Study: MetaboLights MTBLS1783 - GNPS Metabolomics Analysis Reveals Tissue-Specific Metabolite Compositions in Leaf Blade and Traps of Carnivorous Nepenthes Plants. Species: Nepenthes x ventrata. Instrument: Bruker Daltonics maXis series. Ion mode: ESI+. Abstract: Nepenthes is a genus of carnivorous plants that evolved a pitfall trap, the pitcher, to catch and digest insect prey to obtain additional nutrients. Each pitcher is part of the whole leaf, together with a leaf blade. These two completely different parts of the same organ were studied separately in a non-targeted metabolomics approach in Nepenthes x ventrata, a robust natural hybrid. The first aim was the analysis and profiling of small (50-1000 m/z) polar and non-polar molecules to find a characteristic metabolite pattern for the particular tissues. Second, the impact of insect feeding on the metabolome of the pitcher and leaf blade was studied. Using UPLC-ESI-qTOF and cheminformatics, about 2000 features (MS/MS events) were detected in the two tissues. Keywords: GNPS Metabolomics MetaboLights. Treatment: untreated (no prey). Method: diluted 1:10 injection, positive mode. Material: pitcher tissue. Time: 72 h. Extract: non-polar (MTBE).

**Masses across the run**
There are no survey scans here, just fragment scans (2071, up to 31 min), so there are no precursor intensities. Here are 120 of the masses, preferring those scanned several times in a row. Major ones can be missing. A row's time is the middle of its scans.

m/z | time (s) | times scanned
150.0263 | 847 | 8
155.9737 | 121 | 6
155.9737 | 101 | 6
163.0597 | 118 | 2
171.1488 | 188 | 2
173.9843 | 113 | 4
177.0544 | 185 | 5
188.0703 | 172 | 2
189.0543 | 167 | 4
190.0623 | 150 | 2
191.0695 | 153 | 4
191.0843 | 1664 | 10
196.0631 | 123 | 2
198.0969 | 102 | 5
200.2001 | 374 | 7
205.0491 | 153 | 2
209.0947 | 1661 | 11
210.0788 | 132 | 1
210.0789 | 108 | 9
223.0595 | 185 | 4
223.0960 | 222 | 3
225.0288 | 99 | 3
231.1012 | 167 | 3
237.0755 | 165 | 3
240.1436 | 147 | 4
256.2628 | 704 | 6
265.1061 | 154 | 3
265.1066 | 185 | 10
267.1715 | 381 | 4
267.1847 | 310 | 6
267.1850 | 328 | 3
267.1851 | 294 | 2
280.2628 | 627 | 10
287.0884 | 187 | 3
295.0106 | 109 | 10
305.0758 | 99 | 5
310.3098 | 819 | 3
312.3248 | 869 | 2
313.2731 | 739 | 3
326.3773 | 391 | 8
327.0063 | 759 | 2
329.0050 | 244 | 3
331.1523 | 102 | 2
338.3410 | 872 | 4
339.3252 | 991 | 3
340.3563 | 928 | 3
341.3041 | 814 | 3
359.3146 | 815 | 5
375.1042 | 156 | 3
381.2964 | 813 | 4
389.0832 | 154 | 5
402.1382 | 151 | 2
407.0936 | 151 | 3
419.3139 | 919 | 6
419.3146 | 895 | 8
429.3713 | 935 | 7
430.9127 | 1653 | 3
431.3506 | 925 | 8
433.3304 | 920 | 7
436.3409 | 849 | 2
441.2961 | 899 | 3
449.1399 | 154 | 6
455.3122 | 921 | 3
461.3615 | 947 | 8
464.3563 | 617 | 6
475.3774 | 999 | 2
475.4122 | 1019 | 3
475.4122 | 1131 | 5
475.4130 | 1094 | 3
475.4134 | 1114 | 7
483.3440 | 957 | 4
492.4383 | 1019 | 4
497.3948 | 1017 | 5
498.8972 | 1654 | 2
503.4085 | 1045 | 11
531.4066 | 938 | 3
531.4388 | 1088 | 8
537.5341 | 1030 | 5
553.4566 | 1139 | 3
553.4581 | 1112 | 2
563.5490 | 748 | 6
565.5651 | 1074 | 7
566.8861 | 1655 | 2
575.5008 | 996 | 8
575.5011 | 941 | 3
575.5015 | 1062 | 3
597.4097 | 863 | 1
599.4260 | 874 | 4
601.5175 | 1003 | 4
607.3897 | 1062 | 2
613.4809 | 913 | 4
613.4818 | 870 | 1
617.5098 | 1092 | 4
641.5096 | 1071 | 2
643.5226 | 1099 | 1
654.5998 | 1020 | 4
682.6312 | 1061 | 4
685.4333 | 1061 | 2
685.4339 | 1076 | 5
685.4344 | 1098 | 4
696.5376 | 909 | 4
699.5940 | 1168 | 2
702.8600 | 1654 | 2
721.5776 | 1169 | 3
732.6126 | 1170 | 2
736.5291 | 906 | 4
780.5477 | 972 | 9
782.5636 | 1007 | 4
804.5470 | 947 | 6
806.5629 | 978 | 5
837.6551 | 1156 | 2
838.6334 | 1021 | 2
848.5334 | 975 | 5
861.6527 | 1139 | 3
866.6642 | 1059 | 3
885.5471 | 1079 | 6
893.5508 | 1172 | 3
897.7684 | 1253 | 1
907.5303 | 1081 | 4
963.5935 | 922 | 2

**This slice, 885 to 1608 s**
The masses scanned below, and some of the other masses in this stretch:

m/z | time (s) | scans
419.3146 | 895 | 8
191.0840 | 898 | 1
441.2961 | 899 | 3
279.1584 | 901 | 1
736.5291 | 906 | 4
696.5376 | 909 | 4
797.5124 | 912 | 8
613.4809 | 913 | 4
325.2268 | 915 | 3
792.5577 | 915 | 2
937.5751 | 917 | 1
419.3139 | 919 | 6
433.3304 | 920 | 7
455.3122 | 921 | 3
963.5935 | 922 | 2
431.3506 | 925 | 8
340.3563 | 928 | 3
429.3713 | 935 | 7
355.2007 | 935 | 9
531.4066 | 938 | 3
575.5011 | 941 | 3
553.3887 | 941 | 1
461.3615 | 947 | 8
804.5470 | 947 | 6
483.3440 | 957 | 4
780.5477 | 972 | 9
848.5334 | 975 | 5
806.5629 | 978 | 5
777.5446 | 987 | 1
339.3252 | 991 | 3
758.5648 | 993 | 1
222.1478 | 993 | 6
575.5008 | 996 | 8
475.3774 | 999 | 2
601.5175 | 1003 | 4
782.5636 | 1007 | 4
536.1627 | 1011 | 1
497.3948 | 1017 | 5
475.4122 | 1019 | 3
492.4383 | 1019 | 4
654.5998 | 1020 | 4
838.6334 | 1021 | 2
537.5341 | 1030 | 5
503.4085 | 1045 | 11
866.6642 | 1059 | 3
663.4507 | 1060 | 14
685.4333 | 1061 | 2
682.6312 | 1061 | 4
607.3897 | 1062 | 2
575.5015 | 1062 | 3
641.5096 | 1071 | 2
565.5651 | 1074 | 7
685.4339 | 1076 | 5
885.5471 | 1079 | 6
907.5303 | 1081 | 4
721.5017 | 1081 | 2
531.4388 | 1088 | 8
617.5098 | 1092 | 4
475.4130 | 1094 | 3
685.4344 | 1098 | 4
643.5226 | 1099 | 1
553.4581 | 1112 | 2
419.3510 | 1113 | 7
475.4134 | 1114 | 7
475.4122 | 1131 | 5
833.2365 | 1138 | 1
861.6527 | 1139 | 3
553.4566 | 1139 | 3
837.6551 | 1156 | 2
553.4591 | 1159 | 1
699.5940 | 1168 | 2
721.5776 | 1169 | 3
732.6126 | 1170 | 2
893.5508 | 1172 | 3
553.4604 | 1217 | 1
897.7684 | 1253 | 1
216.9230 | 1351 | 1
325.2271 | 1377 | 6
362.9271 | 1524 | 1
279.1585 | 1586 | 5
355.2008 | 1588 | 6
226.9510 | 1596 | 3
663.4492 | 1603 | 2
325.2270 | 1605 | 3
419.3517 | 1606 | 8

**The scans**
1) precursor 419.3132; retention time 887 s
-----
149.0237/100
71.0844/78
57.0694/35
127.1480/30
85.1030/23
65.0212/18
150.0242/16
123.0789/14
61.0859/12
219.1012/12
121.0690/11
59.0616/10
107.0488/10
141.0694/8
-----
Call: C26H43O4+; most likely C26H42O4 as [M+H]+. No structure assigned. (p = 0.83). Likely class: Benzene and substituted derivatives. This scan alone may not settle the call.
Peak assignments: 57.0694 C4H9+ | 107.0488 C7H7O+ | 127.1480 C9H19+ | 141.0694 C11H9+ | 149.0237 C8H5O3+ | 219.1012 C13H15O3+

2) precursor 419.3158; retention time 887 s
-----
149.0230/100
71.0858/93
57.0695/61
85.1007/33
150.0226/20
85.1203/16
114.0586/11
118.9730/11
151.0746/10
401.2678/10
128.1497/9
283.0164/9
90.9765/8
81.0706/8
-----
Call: C26H43O4+; most likely C26H42O4 as [M+H]+. No structure assigned. This scan alone may not settle the call. (p = 0.82).
Peak assignments: 57.0695 C4H9+ | 71.0858 C5H11+ | 81.0706 C6H9+ | 85.1007 C6H13+ | 149.0230 C8H5O3+ | 151.0746 C9H11O2+

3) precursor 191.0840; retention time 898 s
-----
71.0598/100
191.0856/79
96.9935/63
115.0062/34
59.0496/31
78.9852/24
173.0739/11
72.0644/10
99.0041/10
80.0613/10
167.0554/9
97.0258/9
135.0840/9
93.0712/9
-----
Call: Losses from the precursor: H2O to 173.0739. By mass alone: 71.0598 C3H7N2+, 59.0496 C3H7O+.

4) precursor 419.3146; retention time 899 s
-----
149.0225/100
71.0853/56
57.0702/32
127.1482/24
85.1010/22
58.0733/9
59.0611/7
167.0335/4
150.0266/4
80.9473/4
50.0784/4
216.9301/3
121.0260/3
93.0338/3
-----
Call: Best formula C26H42O4 as [M+H]+; not identified further.
Peak assignments: 57.0702 C4H9+ | 71.0853 C5H11+ | 85.1010 C6H13+ | 127.1482 C9H19+ | 149.0225 C8H5O3+ | 167.0335 C8H7O4+

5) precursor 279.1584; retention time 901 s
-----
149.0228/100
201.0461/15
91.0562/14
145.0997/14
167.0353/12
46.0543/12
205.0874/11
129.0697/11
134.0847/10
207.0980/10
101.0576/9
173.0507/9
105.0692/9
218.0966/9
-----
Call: C16H23O4+; most likely C16H22O4 as [M+H]+. No structure assigned. (p = 0.91). Likely class: Benzene and substituted derivatives.
Peak assignments: 105.0692 C8H9+ | 129.0697 C10H9+ | 149.0228 C8H5O3+
Candidates for C16H22O4 [M+H]+, with the chance of each: Dibutyl phthalate, CCCCOC(=O)c1ccccc1C(=O)OCCCC (0.29) | Diisobutyl phthalate, CC(C)COC(=O)c1ccccc1C(=O)OCC(C)C (0.05) | not listed (0.66)

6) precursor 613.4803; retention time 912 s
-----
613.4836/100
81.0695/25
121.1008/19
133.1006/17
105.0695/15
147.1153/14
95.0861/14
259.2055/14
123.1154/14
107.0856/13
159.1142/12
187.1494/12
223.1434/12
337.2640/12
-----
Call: Ion formula C39H65O5+; adduct and structure open.

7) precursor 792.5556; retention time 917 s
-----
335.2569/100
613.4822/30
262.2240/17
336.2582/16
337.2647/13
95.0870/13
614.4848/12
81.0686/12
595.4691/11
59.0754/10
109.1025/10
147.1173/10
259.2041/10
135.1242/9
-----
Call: No annotation.

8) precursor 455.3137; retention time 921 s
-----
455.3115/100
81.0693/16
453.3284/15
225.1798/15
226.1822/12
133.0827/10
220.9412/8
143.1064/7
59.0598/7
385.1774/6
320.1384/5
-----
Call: Best ion formula, uncertain: C27H44NaO4+. Another ion of the same compound would help confirm this.

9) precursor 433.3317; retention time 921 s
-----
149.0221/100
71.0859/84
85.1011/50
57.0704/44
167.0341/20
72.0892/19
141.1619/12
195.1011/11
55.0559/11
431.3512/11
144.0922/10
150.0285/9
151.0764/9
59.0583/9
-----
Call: C27H45O4+; most likely C27H44O4 as [M+H]+. No structure assigned. This scan alone may not settle the call. (p = 0.74).
Peak assignments: 57.0704 C4H9+ | 71.0859 C5H11+ | 85.1011 C6H13+ | 149.0221 C8H5O3+ | 167.0341 C8H7O4+ | 195.1011 C11H15O3+

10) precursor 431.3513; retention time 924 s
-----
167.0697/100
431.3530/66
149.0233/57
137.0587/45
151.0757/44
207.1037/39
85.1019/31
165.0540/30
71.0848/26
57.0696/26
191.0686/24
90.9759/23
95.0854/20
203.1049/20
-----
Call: Best ion formula, uncertain: C28H47O3+. (p = 0.80).
Peak assignments: 57.0696 C4H9+ | 71.0848 C5H11+ | 85.1019 C6H13+ | 95.0854 C7H11+ | 137.0587 C8H9O2+ | 149.0233 C8H5O3+ | 151.0757 C9H11O2+ | 165.0540 C9H9O3+ | 167.0697 C9H11O3+ | 431.3530 precursor

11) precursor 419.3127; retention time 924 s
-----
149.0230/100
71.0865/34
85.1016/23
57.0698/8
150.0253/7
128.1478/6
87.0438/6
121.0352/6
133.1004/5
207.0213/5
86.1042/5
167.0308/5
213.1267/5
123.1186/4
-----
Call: C26H43O4+; most likely C26H42O4 as [M+H]+. No structure assigned. This scan alone may not settle the call. (p = 0.75).
Peak assignments: 57.0698 C4H9+ | 85.1016 C6H13+ | 87.0438 C4H7O2+ | 133.1004 C10H13+ | 149.0230 C8H5O3+ | 213.1267 C15H17O+
Candidates for C26H42O4 [M+H]+, with the chance of each: Diisononyl phthalate, CC(C)CCCCCCOC(=O)c1ccccc1C(=O)OCCCCCCC(C)C (0.15) | Bis(3,5,5-trimethylhexyl) phthalate, CC(CCOC(=O)c1ccccc1C(=O)OCCC(C)CC(C)(C)C)CC(C)(C)C (0.05) | Octyl decyl phthalate, CCCCCCCCCCOC(=O)c1ccccc1C(=O)OCCCCCCCC (0.03) | not listed (0.77)

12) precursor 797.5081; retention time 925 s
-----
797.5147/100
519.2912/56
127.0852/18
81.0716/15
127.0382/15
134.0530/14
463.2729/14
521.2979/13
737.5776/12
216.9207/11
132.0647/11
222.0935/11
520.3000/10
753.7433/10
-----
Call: By mass alone: 132.0647 C5H10NO3+.

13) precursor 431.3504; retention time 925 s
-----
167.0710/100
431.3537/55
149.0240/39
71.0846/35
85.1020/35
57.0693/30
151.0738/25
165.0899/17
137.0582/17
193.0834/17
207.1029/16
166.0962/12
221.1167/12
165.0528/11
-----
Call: Best ion formula, uncertain: C28H47O3+. (p = 0.84).
Peak assignments: 57.0693 C4H9+ | 71.0846 C5H11+ | 85.1020 C6H13+ | 149.0240 C8H5O3+ | 165.0899 C10H13O2+ | 167.0710 C9H11O3+ | 221.1167 C13H17O3+ | 431.3537 precursor

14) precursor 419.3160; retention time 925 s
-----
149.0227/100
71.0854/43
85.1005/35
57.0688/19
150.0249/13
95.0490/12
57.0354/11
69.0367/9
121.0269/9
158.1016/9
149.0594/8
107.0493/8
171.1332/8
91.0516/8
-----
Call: C26H43O4+; most likely C26H42O4 as [M+H]+. No structure assigned. (p = 0.77). Likely class: Benzene and substituted derivatives. This scan alone may not settle the call.
Peak assignments: 71.0854 C5H11+ | 85.1005 C6H13+ | 95.0490 C6H7O+ | 107.0493 C7H7O+ | 149.0227 C8H5O3+ | 149.0594 C9H9O2+
Candidates for C26H42O4 [M+H]+, with the chance of each: Diisononyl phthalate, CC(C)CCCCCCOC(=O)c1ccccc1C(=O)OCCCCCCC(C)C (0.15) | Bis(3,5,5-trimethylhexyl) phthalate, CC(CCOC(=O)c1ccccc1C(=O)OCCC(C)CC(C)(C)C)CC(C)(C)C (0.05) | Octyl decyl phthalate, CCCCCCCCCCOC(=O)c1ccccc1C(=O)OCCCCCCCC (0.03) | not listed (0.77)

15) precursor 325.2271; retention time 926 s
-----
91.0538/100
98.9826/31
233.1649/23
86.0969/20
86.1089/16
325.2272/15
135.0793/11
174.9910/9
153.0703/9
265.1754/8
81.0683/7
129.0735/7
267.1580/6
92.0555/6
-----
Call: [M]+ of C21H29N2O, probably Denatonium, CC[N+](CC)(CC(=O)Nc1c(C)cccc1C)Cc1ccccc1. (p = 0.85). Likely class: Carboxylic acids and derivatives.
Peak assignments: 86.0969 C5H12N+ | 91.0538 C7H7+ benzyl/tropylium | 135.0793 C9H11O+ | 153.0703 C12H9+ | 233.1649 C14H21N2O+ (C7H8 lost) | 325.2272 precursor
Candidates for C21H29N2O [M]+, with the chance of each: Denatonium, CC[N+](CC)(CC(=O)Nc1c(C)cccc1C)Cc1ccccc1 (0.85) | not listed (0.15)

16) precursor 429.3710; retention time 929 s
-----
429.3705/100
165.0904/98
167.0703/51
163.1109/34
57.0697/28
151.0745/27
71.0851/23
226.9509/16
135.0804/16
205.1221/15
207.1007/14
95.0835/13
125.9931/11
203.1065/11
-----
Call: Ion formula C29H49O2+; adduct and structure open. (p = 0.97).
Peak assignments: 57.0697 C4H9+ | 71.0851 C5H11+ | 135.0804 C9H11O+ | 151.0745 C9H11O2+ | 163.1109 C11H15O+ | 165.0904 C10H13O2+ | 203.1065 C13H15O2+ | 205.1221 C13H17O2+ | 429.3705 precursor

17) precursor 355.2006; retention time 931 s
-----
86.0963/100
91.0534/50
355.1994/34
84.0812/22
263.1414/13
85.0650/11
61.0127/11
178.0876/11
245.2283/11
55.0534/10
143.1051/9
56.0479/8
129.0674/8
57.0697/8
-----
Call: Ion formula C21H27N2O3+; adduct and structure open. (p = 0.98).
Peak assignments: 55.0534 C4H7+ | 57.0697 C4H9+ | 84.0812 C5H10N+ | 85.0650 C5H9O+ | 86.0963 C5H12N+ | 91.0534 C7H7+ | 355.1994 precursor

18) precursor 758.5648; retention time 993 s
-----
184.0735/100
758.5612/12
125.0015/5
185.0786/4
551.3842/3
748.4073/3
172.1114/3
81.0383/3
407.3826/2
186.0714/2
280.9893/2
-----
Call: Fragments are those of a phosphatidylcholine. Mass fits PC 34:2, C42H80NO8P, as [M+H]+. Sum composition; the individual chains are not resolved.
Peak assignments: 184.0735 C5H15NO4P+ | 758.5612 precursor

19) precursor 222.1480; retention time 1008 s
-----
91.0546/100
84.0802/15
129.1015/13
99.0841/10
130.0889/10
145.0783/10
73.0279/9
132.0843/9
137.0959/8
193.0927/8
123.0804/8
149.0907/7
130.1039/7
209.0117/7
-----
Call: Ion formula C13H20NO2+; adduct and structure open. (p = 0.92).
Peak assignments: 73.0279 C3H5O2+ | 84.0802 C5H10N+ | 91.0546 C7H7+ | 123.0804 C8H11O+ (C5H9NO lost) | 137.0959 C9H13O+ (C4H7NO lost)

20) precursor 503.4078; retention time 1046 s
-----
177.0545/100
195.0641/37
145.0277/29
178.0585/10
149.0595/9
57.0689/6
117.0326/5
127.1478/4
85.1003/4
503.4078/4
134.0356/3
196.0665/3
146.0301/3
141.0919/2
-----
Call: Ion formula C32H55O4+; adduct and structure open. (p = 0.96). Likely class: Cinnamic acids and derivatives.
Peak assignments: 57.0689 C4H9+ | 85.1003 C6H13+ | 117.0326 C8H5O+ | 127.1478 C9H19+ | 145.0277 C9H5O2+ | 149.0595 C9H9O2+ | 177.0545 C10H9O3+ | 195.0641 C10H11O4+ | 503.4078 precursor

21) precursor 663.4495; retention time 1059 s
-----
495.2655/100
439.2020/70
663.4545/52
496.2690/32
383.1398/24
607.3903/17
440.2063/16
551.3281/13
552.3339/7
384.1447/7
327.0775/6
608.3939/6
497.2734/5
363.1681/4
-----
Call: Tris(2,4-di-tert-butylphenyl)phosphate, C42H63O4P, [M+H]+, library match (level 2). SMILES C(C)(C)(C)c1ccc(OP(=O)(Oc2ccc(C(C)(C)C)cc2C(C)(C)C)Oc2ccc(C(C)(C)C)cc2C(C)(C)C)c(C(C)(C)C)c1 Isomers are not excluded.
Peak assignments: 327.0775 C18H16O4P+ | 383.1398 C22H24O4P+ | 439.2020 C26H32O4P+ | 495.2655 C30H40O4P+ | 551.3281 C34H48O4P+ | 607.3903 C38H56O4P+ (C4H8 lost) | 663.4545 precursor

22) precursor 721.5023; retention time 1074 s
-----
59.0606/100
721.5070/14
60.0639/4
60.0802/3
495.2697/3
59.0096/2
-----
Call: By mass alone: 59.0606 C2H7N2+. Ranked ion formulas (unconfirmed): C37H75N2O7P2+, score 0.14.

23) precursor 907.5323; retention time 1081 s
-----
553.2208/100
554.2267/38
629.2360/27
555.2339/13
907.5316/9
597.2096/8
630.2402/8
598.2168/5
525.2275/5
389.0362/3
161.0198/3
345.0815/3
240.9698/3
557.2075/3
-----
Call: Best ion formula, uncertain: C55H72N4NaO6+. (p = 0.51).
Peak assignments: 597.2096 C34H30N4NaO5+ | 629.2360 C35H34N4NaO6+ | 907.5316 precursor
Candidates for C55H72N4O6 [M+Na]+, with the chance of each: Pheophytin-b, C=Cc1c(C)c2cc3nc(c4c5[nH]c(cc6nc(cc1[nH]2)C(C=O)=C6CC)c(C)c5C(=O)C4C(=O)OC)C(CCC(=O)OCC=C(C)CCCC(C)CCCC(C)CCCC(C)C)C3C (0.12) | not listed (0.88)

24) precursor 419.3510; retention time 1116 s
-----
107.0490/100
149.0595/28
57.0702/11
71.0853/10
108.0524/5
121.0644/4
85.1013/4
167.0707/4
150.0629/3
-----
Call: Ion formula C27H47O3+; adduct and structure open. (p = 1.00).
Peak assignments: 57.0702 C4H9+ | 71.0853 C5H11+ | 107.0490 C7H7O+ | 121.0644 C8H9O+ | 149.0595 C9H9O2+

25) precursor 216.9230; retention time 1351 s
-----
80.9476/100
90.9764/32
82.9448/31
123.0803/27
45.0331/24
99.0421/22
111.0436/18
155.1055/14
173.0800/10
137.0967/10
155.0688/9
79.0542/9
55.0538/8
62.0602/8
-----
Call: Unknown.

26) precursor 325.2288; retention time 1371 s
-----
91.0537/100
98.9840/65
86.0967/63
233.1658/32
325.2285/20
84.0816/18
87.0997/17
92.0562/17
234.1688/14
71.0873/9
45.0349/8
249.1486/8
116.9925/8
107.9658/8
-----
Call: By mass alone: 91.0537 C7H7+, 86.0967 C5H12N+.

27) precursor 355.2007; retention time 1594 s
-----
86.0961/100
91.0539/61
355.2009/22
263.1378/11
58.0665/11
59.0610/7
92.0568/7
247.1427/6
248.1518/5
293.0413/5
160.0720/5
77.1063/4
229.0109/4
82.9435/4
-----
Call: Ranked ion formulas (unconfirmed): C21H27N2O3+, score 0.58. The first would be C21H26N2O3 as [M+H]+. Assuming C21H27N2O3+: assigned ions: 263.1378 C14H19N2O3+, 91.0539 C7H7+, 86.0961 C5H12N+, 59.0610 C2H7N2+.

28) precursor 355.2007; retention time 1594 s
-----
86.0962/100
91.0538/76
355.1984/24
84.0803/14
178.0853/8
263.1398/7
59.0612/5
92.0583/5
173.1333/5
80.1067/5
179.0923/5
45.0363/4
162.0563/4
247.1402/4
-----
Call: Ranked ion formulas (unconfirmed): C21H27N2O3+, score 0.65. The first would be C21H26N2O3 as [M+H]+. Assuming C21H27N2O3+: fragment formulas: 178.0853 C10H12NO2+, 91.0538 C7H7+, 86.0962 C5H12N+, 84.0803 C5H10N+, 59.0612 C2H7N2+.

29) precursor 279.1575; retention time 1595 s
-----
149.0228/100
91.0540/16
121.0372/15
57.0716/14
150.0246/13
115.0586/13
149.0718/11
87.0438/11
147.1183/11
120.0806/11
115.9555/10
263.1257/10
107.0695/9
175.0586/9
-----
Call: By mass alone: 120.0806 C8H10N+, 91.0540 C7H7+, 87.0438 C4H7O2+.

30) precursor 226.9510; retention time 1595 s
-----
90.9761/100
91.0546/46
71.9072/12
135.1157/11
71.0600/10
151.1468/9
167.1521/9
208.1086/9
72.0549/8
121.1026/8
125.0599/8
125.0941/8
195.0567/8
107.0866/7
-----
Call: Unknown.

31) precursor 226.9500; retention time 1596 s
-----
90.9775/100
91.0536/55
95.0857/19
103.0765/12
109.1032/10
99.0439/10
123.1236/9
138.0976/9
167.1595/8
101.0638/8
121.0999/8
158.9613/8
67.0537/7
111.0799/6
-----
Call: No confident match or formula.

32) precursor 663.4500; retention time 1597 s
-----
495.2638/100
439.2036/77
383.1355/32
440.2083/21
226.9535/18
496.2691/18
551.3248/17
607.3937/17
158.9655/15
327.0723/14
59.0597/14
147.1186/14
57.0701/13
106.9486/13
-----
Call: Best ion formula, uncertain: C42H64O4P+.

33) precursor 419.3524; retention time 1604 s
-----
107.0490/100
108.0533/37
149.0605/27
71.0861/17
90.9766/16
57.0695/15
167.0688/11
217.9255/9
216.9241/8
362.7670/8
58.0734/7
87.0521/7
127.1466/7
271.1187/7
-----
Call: C27H47O3+; most likely C27H46O3 as [M+H]+. No structure assigned. This scan alone may not settle the call. (p = 0.91).
Peak assignments: 57.0695 C4H9+ | 71.0861 C5H11+ | 107.0490 C7H7O+
Candidates for C27H46O3 [M+H]+, with the chance of each: octadecyl 3-(4-hydroxyphenyl)propanoate, CCCCCCCCCCCCCCCCCCOC(=O)CCc1ccc(O)cc1 (0.18) | octadecyl 3-(2-hydroxyphenyl)propanoate, CCCCCCCCCCCCCCCCCCOC(=O)CCc1ccccc1O (0.10) | decyl 3-(3,5-ditert-butyl-4-hydroxyphenyl)propanoate, CCCCCCCCCCOC(=O)CCc1cc(C(C)(C)C)c(O)c(C(C)(C)C)c1 (0.03) | 3-(4-octadecoxyphenyl)propanoic acid, CCCCCCCCCCCCCCCCCCOc1ccc(CCC(=O)O)cc1 (0.03) | not listed (0.66)

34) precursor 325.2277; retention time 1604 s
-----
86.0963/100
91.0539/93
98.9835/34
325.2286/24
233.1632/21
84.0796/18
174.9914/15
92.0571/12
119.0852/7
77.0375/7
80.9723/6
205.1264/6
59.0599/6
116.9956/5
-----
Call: [M]+ of C21H29N2O, probably Denatonium, CC[N+](CC)(CC(=O)Nc1c(C)cccc1C)Cc1ccccc1. (p = 0.87). Likely class: Carboxylic acids and derivatives.
Peak assignments: 59.0599 C2H7N2+ | 77.0375 C6H5+ phenyl | 86.0963 C5H12N+ | 91.0539 C7H7+ benzyl/tropylium | 119.0852 C9H11+ | 325.2286 precursor
Candidates for C21H29N2O [M]+, with the chance of each: Denatonium, CC[N+](CC)(CC(=O)Nc1c(C)cccc1C)Cc1ccccc1 (0.87) | not listed (0.13)

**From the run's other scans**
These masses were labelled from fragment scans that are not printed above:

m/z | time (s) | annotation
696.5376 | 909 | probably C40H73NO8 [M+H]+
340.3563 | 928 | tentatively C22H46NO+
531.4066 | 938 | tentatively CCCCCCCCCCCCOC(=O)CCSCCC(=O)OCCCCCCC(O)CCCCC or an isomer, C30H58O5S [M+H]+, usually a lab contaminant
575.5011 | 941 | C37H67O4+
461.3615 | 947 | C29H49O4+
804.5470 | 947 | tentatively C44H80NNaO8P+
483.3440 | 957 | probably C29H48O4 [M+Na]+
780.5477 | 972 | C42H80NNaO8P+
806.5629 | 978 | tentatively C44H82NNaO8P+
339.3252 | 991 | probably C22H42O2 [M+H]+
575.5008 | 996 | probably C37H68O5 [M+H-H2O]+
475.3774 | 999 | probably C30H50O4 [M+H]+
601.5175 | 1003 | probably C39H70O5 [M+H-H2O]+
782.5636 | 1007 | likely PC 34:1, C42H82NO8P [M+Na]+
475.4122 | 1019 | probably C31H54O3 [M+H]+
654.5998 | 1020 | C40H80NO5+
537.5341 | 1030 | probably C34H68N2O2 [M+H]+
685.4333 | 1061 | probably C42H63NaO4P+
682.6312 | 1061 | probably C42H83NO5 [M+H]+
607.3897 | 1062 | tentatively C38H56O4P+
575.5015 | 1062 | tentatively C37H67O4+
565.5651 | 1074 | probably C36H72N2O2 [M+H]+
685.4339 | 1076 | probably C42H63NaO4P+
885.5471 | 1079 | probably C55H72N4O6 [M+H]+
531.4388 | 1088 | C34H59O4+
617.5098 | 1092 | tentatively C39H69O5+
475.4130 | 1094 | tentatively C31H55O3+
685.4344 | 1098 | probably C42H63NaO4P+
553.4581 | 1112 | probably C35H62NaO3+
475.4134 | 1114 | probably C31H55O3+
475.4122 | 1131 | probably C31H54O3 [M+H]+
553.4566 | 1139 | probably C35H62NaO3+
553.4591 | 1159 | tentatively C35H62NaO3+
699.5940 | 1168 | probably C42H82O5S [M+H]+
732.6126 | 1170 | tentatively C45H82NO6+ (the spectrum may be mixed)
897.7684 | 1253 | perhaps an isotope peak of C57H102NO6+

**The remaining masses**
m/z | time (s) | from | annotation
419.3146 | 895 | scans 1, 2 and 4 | probably C26H42O4 [M+H]+
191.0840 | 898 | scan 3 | unassigned
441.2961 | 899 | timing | probably [M+Na]+ of the molecule that gives 419.3146 (C26H42O4)
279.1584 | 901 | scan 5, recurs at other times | probably C16H22O4 [M+H]+ (perhaps background, or a peak's tail)
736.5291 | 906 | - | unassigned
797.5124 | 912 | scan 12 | unassigned
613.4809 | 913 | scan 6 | probably C39H65O5+
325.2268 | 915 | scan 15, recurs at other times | likely Denatonium, C21H29N2O [M]+, usually a lab contaminant (perhaps background, or a peak's tail)
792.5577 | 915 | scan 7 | unassigned
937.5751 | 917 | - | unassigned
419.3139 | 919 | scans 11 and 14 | probably C26H42O4 [M+H]+
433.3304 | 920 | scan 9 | probably C27H44O4 [M+H]+
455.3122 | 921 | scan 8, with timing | probably [M+Na]+ of the molecule that gives 433.3304 (C27H44O4)
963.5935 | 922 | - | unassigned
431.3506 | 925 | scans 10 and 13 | tentatively C28H47O3+
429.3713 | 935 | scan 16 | C29H49O2+
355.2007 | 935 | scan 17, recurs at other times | C21H27N2O3+ (perhaps background, or a peak's tail)
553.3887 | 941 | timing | probably [M+Na]+ of the molecule that gives 531.4066 (tentatively CCCCCCCCCCCCOC(=O)CCSCCC(=O)OCCCCCCC(O)CCCCC or an isomer), usually a lab contaminant
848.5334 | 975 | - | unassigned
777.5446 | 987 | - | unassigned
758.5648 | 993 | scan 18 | PC 34:2, C42H80NO8P [M+H]+
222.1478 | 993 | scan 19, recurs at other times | C13H20NO2+ (perhaps background, or a peak's tail)
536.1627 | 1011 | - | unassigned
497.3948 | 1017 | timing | probably [M+Na]+ of the molecule that gives 475.4122 (C31H54O3)
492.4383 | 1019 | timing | probably [M+NH4]+ of the molecule that gives 475.4122 (C31H54O3)
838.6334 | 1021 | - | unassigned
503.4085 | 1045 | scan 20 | C32H55O4+
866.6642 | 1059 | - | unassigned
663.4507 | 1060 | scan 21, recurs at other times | putatively Tris(2,4-di-tert-butylphenyl)phosphate, C42H63O4P [M+H]+, usually a lab contaminant (perhaps background, or a peak's tail)
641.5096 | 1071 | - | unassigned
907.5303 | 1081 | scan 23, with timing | probably [M+Na]+ of the molecule that gives 885.5471 (C55H72N4O6)
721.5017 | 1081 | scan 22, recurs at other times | unassigned (perhaps background, or a peak's tail)
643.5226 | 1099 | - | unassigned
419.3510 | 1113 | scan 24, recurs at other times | C27H47O3+ (perhaps background, or a peak's tail)
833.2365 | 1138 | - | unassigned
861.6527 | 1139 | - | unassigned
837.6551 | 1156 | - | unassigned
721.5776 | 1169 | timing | probably [M+Na]+ of the molecule that gives 699.5940 (C42H82O5S)
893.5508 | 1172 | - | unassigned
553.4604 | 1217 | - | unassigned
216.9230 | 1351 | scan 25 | unassigned
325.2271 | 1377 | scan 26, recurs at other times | unassigned (perhaps background, or a peak's tail)
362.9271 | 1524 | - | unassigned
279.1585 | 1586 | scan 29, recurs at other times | unassigned (perhaps background, or a peak's tail)
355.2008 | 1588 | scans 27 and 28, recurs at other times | unassigned (perhaps background, or a peak's tail)
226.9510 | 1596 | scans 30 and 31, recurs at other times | unassigned (perhaps background, or a peak's tail)
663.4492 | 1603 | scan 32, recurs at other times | tentatively C42H64O4P+ (perhaps background, or a peak's tail)
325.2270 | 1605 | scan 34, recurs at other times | likely Denatonium, C21H29N2O [M]+, usually a lab contaminant (perhaps background, or a peak's tail)
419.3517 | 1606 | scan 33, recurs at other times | probably C27H46O3 [M+H]+ (perhaps background, or a peak's tail)

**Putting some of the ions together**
- At 895 s, 2 masses probably come from one molecule, C26H42O4: 419.3146 [M+H]+ and 441.2961 [M+Na]+.
- At 920 s, 2 masses probably come from one molecule, C27H44O4: 433.3304 [M+H]+ and 455.3122 [M+Na]+.
- At 938 s, 2 masses probably come from one molecule, tentatively CCCCCCCCCCCCOC(=O)CCSCCC(=O)OCCCCCCC(O)CCCCC or an isomer (C30H58O5S), usually a lab contaminant: 531.4066 [M+H]+ and 553.3887 [M+Na]+.
- At 1019 s, 3 masses probably come from one molecule, C31H54O3: 475.4122 [M+H]+, 497.3948 [M+Na]+ and 492.4383 [M+NH4]+.
- At 1079 s, 2 masses probably come from one molecule, C55H72N4O6: 885.5471 [M+H]+ and 907.5303 [M+Na]+.
- At 1168 s, 2 masses probably come from one molecule, C42H82O5S: 699.5940 [M+H]+ and 721.5776 [M+Na]+.